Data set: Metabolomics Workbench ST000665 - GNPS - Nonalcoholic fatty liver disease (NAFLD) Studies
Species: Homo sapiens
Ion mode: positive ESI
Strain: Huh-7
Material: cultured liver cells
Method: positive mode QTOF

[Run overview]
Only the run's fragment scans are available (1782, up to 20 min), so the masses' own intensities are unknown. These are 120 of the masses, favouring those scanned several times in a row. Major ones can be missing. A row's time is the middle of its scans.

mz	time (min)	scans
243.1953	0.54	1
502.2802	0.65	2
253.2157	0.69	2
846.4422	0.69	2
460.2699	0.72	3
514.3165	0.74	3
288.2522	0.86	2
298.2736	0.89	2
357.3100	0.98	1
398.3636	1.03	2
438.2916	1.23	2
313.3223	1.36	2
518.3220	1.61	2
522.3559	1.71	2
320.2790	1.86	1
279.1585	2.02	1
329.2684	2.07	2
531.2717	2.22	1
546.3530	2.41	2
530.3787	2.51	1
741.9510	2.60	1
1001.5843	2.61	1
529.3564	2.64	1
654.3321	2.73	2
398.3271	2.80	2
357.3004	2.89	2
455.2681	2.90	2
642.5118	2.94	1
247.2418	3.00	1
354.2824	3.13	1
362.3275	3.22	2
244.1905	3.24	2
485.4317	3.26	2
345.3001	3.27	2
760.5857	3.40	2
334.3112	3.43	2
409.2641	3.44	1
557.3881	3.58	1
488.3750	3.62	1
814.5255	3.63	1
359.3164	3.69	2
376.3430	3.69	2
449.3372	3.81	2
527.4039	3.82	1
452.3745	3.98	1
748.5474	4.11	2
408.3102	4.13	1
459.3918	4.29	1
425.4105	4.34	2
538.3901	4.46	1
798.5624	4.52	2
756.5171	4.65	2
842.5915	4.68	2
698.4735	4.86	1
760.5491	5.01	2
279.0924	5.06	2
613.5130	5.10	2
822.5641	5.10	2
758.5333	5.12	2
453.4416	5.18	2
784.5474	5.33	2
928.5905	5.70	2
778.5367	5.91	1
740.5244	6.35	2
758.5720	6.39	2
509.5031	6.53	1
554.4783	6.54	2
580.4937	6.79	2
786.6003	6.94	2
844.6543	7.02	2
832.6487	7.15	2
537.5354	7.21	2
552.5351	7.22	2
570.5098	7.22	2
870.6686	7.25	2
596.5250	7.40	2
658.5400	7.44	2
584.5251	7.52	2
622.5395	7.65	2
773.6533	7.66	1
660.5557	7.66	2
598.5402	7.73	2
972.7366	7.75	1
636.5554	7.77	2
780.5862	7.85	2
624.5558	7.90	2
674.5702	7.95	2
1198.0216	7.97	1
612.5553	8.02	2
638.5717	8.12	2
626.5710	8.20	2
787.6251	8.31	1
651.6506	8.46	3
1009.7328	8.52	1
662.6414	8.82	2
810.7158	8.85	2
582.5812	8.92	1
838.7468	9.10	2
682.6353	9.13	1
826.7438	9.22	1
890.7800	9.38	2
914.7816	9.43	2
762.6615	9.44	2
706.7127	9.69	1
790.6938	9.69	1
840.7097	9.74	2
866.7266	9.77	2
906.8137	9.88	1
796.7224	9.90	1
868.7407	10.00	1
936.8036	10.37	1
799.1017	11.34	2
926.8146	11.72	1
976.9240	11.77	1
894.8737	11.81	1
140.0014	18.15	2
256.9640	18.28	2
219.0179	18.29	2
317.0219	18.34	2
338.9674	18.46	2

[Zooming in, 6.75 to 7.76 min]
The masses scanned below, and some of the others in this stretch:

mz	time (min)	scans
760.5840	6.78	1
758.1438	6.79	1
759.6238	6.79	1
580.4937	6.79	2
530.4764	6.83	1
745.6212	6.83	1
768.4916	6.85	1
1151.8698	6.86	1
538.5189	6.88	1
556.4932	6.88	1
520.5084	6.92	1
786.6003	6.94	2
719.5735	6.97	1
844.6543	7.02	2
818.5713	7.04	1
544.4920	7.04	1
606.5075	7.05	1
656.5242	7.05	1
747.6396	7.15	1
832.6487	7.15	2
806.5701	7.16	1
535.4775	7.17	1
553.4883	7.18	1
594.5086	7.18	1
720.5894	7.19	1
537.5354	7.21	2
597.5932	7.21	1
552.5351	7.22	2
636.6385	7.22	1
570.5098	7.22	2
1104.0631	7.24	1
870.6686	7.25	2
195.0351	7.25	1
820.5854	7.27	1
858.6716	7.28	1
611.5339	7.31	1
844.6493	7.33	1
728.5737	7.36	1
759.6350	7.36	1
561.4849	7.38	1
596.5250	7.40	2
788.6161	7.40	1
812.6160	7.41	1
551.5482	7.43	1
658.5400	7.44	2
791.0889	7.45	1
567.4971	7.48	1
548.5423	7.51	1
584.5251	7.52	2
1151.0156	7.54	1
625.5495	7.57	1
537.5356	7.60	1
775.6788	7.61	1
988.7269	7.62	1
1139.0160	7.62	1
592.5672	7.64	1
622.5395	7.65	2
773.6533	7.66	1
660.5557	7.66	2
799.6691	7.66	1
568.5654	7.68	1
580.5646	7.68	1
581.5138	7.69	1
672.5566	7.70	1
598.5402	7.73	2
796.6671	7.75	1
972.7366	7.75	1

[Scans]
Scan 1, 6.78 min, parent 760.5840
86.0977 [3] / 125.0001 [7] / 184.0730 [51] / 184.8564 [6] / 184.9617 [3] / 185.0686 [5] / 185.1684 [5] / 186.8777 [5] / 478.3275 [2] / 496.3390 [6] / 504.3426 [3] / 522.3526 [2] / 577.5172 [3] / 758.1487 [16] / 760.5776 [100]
Level 3: PC 34:1 | C42H82NO8P | [M+H]+.
Peak assignments:
- 577.5172 = C37H69O4+ (loss of C5H14NO4P)
- 496.3390 = C24H51NO7P+
- 478.3275 = C24H49NO6P+
- 184.0730 = C5H15NO4P+
- 125.0001 = C2H6O4P+
- 86.0977 = C5H12N+

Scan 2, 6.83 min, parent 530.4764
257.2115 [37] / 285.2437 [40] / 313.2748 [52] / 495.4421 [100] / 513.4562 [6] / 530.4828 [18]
DG 28:0, C31H60O5, [M+NH4]+; diacylglycerol by its class-specific fragments.
Peak assignments:
- 530.4828 = C31H64NO5+ precursor
- 513.4562 = C31H61O5+ (loss of NH3)
- 495.4421 = C31H59O4+ (loss of H2O + NH3)
- 313.2748 = C19H37O3+
- 285.2437 = C17H33O3+
- 257.2115 = C15H29O3+

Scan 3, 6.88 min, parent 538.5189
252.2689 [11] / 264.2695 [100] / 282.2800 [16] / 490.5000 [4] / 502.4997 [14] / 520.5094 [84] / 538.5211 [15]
The fragments point to ceramide: Cer 18:1;O2/16:0, C34H67NO3, [M+H]+.
Peak assignments:
- 538.5211 = C34H68NO3+ precursor
- 520.5094 = C34H66NO2+ (loss of H2O)
- 502.4997 = C34H64NO+ (loss of 2 H2O)
- 490.5000 = C33H64NO+ (loss of CH4O2)
- 282.2800 = C18H36NO+
- 264.2695 = C18H34N+
- 252.2689 = C17H34N+

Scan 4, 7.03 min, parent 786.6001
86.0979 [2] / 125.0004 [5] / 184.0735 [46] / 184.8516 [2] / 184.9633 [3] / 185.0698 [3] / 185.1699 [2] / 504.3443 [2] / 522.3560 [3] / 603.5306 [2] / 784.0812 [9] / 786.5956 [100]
Level 3: PC 36:2 | C44H84NO8P | [M+H]+. Sum composition; the individual chains are not resolved.
Peak assignments:
- 786.5956 = C44H85NO8P+ precursor
- 522.3560 = C26H53NO7P+
- 504.3443 = C26H51NO6P+
- 184.0735 = C5H15NO4P+
- 125.0004 = C2H6O4P+

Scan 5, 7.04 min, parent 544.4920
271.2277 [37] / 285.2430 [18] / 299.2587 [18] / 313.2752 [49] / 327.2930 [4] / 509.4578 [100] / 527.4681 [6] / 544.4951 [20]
Lipid: DG 29:0 (C32H62O5, [M+NH4]+).
Peak assignments:
- 544.4951 = C32H66NO5+ precursor
- 527.4681 = C32H63O5+ (loss of NH3)
- 509.4578 = C32H61O4+ (loss of H2O + NH3)
- 313.2752 = C19H37O3+
- 299.2587 = C18H35O3+
- 285.2430 = C17H33O3+
- 271.2277 = C16H31O3+

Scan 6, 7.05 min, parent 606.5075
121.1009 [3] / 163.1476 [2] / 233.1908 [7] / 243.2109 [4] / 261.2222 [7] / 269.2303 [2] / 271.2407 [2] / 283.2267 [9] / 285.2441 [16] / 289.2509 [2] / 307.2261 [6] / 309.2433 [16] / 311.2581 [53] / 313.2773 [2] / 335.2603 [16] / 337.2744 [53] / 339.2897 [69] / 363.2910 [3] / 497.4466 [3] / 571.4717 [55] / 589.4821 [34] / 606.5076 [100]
diacylglycerol; DG 34:4; C37H64O5; [M+NH4]+.
Peak assignments:
- 606.5076 = C37H68NO5+ precursor
- 589.4821 = C37H65O5+ (loss of NH3)
- 571.4717 = C37H63O4+ (loss of H2O + NH3)
- 363.2910 = C23H39O3+
- 339.2897 = C21H39O3+
- 337.2744 = C21H37O3+
- 335.2603 = C21H35O3+
- 311.2581 = C19H35O3+
- 309.2433 = C19H33O3+
- 307.2261 = C19H31O3+
- 285.2441 = C17H33O3+
- 283.2267 = C17H31O3+
- 261.2222 = C18H29O+
- 243.2109 = C18H27+
- 233.1908 = C16H25O+

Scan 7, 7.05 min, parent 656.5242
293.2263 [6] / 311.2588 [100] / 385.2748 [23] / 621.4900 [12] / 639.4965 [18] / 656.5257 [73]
Level 3: DG 16:1_22:6 | C41H66O5 | [M+NH4]+.
Peak assignments:
- 656.5257 = C41H70NO5+ precursor
- 639.4965 = C41H67O5+ (loss of NH3)
- 621.4900 = C41H65O4+ (loss of H2O + NH3)
- 385.2748 = C25H37O3+
- 311.2588 = C19H35O3+
- 293.2263 = C22H29+

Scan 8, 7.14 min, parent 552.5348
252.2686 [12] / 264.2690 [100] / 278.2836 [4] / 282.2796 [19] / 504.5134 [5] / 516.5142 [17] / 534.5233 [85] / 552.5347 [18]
The fragments point to ceramide: Cer 18:1;O2/17:0, C35H69NO3, [M+H]+.
Peak assignments:
- 552.5347 = C35H70NO3+ precursor
- 534.5233 = C35H68NO2+ (loss of H2O)
- 516.5142 = C35H66NO+ (loss of 2 H2O)
- 504.5134 = C34H66NO+ (loss of CH4O2)
- 282.2796 = C18H36NO+
- 264.2690 = C18H34N+
- 252.2686 = C17H34N+

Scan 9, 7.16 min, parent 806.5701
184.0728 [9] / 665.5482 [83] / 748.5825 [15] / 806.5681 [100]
The ion is C46H81NO8P+.

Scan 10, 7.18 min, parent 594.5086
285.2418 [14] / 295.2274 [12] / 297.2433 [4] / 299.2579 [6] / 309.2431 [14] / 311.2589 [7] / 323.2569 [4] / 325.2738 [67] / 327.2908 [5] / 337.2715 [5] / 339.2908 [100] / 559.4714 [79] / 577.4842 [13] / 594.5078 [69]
DG 33:3, C36H64O5, [M+NH4]+; diacylglycerol by its class-specific fragments.
Peak assignments:
- 594.5078 = C36H68NO5+ precursor
- 577.4842 = C36H65O5+ (loss of NH3)
- 559.4714 = C36H63O4+ (loss of H2O + NH3)
- 339.2908 = C21H39O3+
- 327.2908 = C20H39O3+
- 325.2738 = C20H37O3+
- 311.2589 = C19H35O3+
- 309.2431 = C19H33O3+
- 299.2579 = C18H35O3+
- 295.2274 = C18H31O3+
- 285.2418 = C17H33O3+

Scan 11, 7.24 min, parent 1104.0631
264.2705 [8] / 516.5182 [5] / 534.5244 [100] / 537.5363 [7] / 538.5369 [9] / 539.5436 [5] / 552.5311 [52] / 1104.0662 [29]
Comes out with scan 8, and together they fit one molecule, C35H69NO3, as [M+H]+ there and [2M+H]+ here. So this ion is probably C70H139N2O6+.

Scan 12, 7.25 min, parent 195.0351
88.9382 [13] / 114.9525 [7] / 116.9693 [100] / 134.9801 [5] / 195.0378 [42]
Likely inorganic or metal-containing ion. Estimated probability 0.80.

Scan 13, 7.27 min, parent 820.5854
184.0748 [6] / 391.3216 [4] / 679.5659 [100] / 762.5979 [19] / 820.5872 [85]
Best ion formula, uncertain: C47H83NO8P+.

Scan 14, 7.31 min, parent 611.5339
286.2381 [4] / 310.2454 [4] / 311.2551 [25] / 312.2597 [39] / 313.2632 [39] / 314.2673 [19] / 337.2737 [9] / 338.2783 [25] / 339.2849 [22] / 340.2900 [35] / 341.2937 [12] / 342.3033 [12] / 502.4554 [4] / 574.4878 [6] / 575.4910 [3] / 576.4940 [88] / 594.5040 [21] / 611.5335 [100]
Best ion formula, uncertain: C36H71N2O5+. Another ion of the same compound would help confirm this.

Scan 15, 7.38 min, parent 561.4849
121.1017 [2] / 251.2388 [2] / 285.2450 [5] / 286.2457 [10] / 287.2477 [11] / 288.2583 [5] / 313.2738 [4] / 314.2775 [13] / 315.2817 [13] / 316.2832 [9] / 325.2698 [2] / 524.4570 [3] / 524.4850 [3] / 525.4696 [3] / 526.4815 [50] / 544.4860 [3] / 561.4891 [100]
Best ion formula, uncertain: C36H65O4+.

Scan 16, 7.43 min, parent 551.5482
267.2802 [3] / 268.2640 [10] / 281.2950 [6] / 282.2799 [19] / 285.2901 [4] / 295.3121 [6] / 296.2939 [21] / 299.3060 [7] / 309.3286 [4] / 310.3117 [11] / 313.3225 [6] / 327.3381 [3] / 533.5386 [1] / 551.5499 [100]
Tentatively N-[2-(hexadecanoylamino)ethyl]heptadecanamide, CCCCCCCCCCCCCCCCC(=O)NCCNC(=O)CCCCCCCCCCCCCCC or a related isomer (C35H70N2O2, [M+H]+). Estimated probability 0.57. Likely class: Fatty Acyls.
Peak assignments:
- 551.5499 = C35H71N2O2+ precursor
- 533.5386 = C35H69N2O+ (loss of H2O)
- 327.3381 = C20H43N2O+
- 313.3225 = C19H41N2O+
- 310.3117 = C20H40NO+
- 309.3286 = C20H41N2+
- 299.3060 = C18H39N2O+
- 296.2939 = C19H38NO+
- 295.3121 = C19H39N2+
- 285.2901 = C17H37N2O+
- 282.2799 = C18H36NO+
- 281.2950 = C18H37N2+
- 268.2640 = C17H34NO+
- 267.2802 = C17H35N2+

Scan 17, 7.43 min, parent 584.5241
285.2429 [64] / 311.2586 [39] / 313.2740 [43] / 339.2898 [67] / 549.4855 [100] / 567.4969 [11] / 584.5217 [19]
Lipid: DG 32:1 (C35H66O5, [M+NH4]+).
Peak assignments:
- 584.5217 = C35H70NO5+ precursor
- 567.4969 = C35H67O5+ (loss of NH3)
- 549.4855 = C35H65O4+ (loss of H2O + NH3)
- 339.2898 = C21H39O3+
- 313.2740 = C19H37O3+
- 311.2586 = C19H35O3+
- 285.2429 = C17H33O3+

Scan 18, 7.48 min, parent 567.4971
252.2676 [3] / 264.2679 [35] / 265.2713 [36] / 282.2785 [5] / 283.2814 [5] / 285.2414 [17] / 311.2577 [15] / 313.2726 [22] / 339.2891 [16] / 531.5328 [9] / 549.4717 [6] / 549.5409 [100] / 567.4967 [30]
Appears at about the same time as scan 17, and together they fit one molecule, C35H66O5, as [M+NH4]+ there and [M+H]+ here. That would make the ion C35H67O5+.

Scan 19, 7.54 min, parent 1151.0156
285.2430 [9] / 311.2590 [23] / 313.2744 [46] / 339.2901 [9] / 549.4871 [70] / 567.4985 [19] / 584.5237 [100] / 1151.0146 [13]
Appears at about the same time as scan 17, and together they fit one molecule, C35H66O5, as [M+NH4]+ there and [2M+NH4]+ here. So this ion is probably C70H136NO10+.

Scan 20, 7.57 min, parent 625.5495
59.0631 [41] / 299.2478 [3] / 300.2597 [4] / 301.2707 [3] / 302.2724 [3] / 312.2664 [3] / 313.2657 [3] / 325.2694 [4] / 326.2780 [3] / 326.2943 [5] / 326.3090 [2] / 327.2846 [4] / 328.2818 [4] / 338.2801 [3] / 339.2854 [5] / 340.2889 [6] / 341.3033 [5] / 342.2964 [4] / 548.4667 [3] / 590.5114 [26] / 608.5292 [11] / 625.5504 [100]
Best ion formula, uncertain: C37H73N2O5+. Another ion of the same compound would help confirm this.

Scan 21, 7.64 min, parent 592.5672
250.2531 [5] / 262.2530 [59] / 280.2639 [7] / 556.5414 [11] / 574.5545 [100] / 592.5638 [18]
Tentatively the lipid Cer 38:2;O2 (C38H73NO3, [M+H]+). Estimated probability 0.59.
Peak assignments:
- 592.5638 = C38H74NO3+ precursor
- 574.5545 = C38H72NO2+ (loss of H2O)
- 280.2639 = C18H34NO+
- 262.2530 = C18H32N+
- 250.2531 = C17H32N+

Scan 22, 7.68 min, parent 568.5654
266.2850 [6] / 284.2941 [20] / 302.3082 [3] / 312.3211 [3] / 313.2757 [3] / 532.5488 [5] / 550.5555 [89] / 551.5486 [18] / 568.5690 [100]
Level 3: C36H73NO3 | [M+H]+ | Cer 36:0;O2 or isomer.
Peak assignments:
- 568.5690 = C36H74NO3+ precursor
- 550.5555 = C36H72NO2+ (loss of H2O)
- 532.5488 = C36H70NO+ (loss of 2 H2O)
- 302.3082 = C18H40NO2+
- 284.2941 = C18H38NO+
- 266.2850 = C18H36N+

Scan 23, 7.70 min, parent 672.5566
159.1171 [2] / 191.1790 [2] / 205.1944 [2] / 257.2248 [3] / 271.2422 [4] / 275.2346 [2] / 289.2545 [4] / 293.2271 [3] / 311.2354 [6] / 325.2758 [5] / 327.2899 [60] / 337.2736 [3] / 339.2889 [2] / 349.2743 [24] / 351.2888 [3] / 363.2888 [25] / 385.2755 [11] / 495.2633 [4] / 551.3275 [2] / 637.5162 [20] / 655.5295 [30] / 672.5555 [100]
Fragments are those of a diacylglycerol. Mass fits DG 39:6, C42H70O5, as [M+NH4]+. Sum composition; the individual chains are not resolved.
Peak assignments:
- 672.5555 = C42H74NO5+ precursor
- 655.5295 = C42H71O5+ (loss of NH3)
- 385.2755 = C25H37O3+
- 363.2888 = C23H39O3+
- 351.2888 = C22H39O3+
- 349.2743 = C22H37O3+
- 337.2736 = C21H37O3+
- 327.2899 = C20H39O3+
- 325.2758 = C20H37O3+
- 293.2271 = C22H29+
- 289.2545 = C20H33O+
- 271.2422 = C20H31+
- 159.1171 = C12H15+

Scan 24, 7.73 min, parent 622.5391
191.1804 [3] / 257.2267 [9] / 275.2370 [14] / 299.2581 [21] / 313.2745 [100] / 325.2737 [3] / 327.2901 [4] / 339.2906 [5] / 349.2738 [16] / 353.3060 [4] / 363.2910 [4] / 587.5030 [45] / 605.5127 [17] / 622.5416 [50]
diacylglycerol; DG 16:0_19:3; C38H68O5; [M+NH4]+.
Peak assignments:
- 605.5127 = C38H69O5+ (loss of NH3)
- 587.5030 = C38H67O4+ (loss of H2O + NH3)
- 353.3060 = C22H41O3+
- 349.2738 = C22H37O3+
- 339.2906 = C21H39O3+
- 313.2745 = C19H37O3+
- 299.2581 = C18H35O3+
- 275.2370 = C19H31O+
- 257.2267 = C19H29+

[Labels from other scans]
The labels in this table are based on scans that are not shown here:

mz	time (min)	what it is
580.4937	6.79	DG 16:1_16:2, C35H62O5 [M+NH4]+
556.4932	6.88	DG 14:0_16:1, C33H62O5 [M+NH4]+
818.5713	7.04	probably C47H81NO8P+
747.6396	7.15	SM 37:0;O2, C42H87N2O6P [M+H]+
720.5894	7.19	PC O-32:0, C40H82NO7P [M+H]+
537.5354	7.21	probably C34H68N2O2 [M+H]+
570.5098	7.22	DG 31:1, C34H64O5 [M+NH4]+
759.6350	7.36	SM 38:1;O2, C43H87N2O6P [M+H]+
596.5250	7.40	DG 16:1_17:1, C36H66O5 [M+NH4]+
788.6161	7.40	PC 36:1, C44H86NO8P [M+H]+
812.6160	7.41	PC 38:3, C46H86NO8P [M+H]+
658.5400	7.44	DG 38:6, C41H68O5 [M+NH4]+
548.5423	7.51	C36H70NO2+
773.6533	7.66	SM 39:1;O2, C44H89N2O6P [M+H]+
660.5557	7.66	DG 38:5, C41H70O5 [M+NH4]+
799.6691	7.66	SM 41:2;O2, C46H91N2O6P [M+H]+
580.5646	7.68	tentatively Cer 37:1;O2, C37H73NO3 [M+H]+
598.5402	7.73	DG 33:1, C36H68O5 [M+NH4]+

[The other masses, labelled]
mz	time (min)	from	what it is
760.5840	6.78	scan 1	PC 34:1, C42H82NO8P [M+H]+
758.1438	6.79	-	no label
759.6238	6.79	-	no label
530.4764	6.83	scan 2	DG 28:0, C31H60O5 [M+NH4]+
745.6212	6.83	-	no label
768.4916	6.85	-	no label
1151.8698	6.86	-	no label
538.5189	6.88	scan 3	Cer 18:1;O2/16:0, C34H67NO3 [M+H]+
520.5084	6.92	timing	probably [M+H-H2O]+ of the molecule that gives 538.5189 (Cer 18:1;O2/16:0)
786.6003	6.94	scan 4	PC 36:2, C44H84NO8P [M+H]+
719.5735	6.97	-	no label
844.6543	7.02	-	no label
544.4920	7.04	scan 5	DG 29:0, C32H62O5 [M+NH4]+
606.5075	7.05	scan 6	DG 34:4, C37H64O5 [M+NH4]+
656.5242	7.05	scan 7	DG 16:1_22:6, C41H66O5 [M+NH4]+
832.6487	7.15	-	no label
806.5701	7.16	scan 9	probably C46H81NO8P+
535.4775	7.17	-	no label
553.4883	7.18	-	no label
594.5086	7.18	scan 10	DG 33:3, C36H64O5 [M+NH4]+
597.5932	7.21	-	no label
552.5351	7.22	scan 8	Cer 18:1;O2/17:0, C35H69NO3 [M+H]+
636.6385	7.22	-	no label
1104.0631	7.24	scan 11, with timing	probably [2M+H]+ of the molecule that gives 552.5351 (Cer 18:1;O2/17:0)
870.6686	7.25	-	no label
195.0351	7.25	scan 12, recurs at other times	probably an inorganic or metal-containing ion (perhaps background, or a peak's tail)
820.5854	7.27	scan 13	tentatively C47H83NO8P+
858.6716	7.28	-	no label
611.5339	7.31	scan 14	tentatively C36H71N2O5+
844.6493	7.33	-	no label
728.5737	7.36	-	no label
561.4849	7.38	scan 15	tentatively C36H65O4+
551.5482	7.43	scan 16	tentatively N-[2-(hexadecanoylamino)ethyl]heptadecanamide or an isomer, C35H70N2O2 [M+H]+, usually a lab contaminant
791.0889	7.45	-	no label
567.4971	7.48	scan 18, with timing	probably [M+H]+ of the molecule that gives 584.5251 (DG 32:1)
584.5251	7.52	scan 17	DG 32:1, C35H66O5 [M+NH4]+
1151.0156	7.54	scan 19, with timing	probably [2M+NH4]+ of the molecule that gives 584.5251 (DG 32:1)
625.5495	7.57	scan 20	tentatively C37H73N2O5+
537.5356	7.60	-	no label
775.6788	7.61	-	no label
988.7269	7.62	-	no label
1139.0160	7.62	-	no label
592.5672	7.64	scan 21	tentatively Cer 38:2;O2, C38H73NO3 [M+H]+
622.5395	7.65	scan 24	DG 16:0_19:3, C38H68O5 [M+NH4]+
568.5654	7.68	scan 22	tentatively Cer 36:0;O2 or an isomer, C36H73NO3 [M+H]+
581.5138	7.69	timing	probably [M+H]+ of the molecule that gives 598.5402 (DG 33:1)
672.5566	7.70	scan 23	DG 39:6, C42H70O5 [M+NH4]+
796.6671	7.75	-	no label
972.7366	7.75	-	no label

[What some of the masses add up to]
- At 6.88 min, 2 masses probably come from one molecule, Cer 18:1;O2/16:0 (C34H67NO3): 538.5189 [M+H]+ and 520.5084 [M+H-H2O]+.
- At 7.22 min, 2 masses probably come from one molecule, Cer 18:1;O2/17:0 (C35H69NO3): 552.5351 [M+H]+ and 1104.0631 [2M+H]+.
- At 7.52 min, 3 masses probably come from one molecule, DG 32:1 (C35H66O5): 584.5251 [M+NH4]+, 567.4971 [M+H]+ and 1151.0156 [2M+NH4]+.
- At 7.73 min, 2 masses probably come from one molecule, DG 33:1 (C36H68O5): 598.5402 [M+NH4]+ and 581.5138 [M+H]+.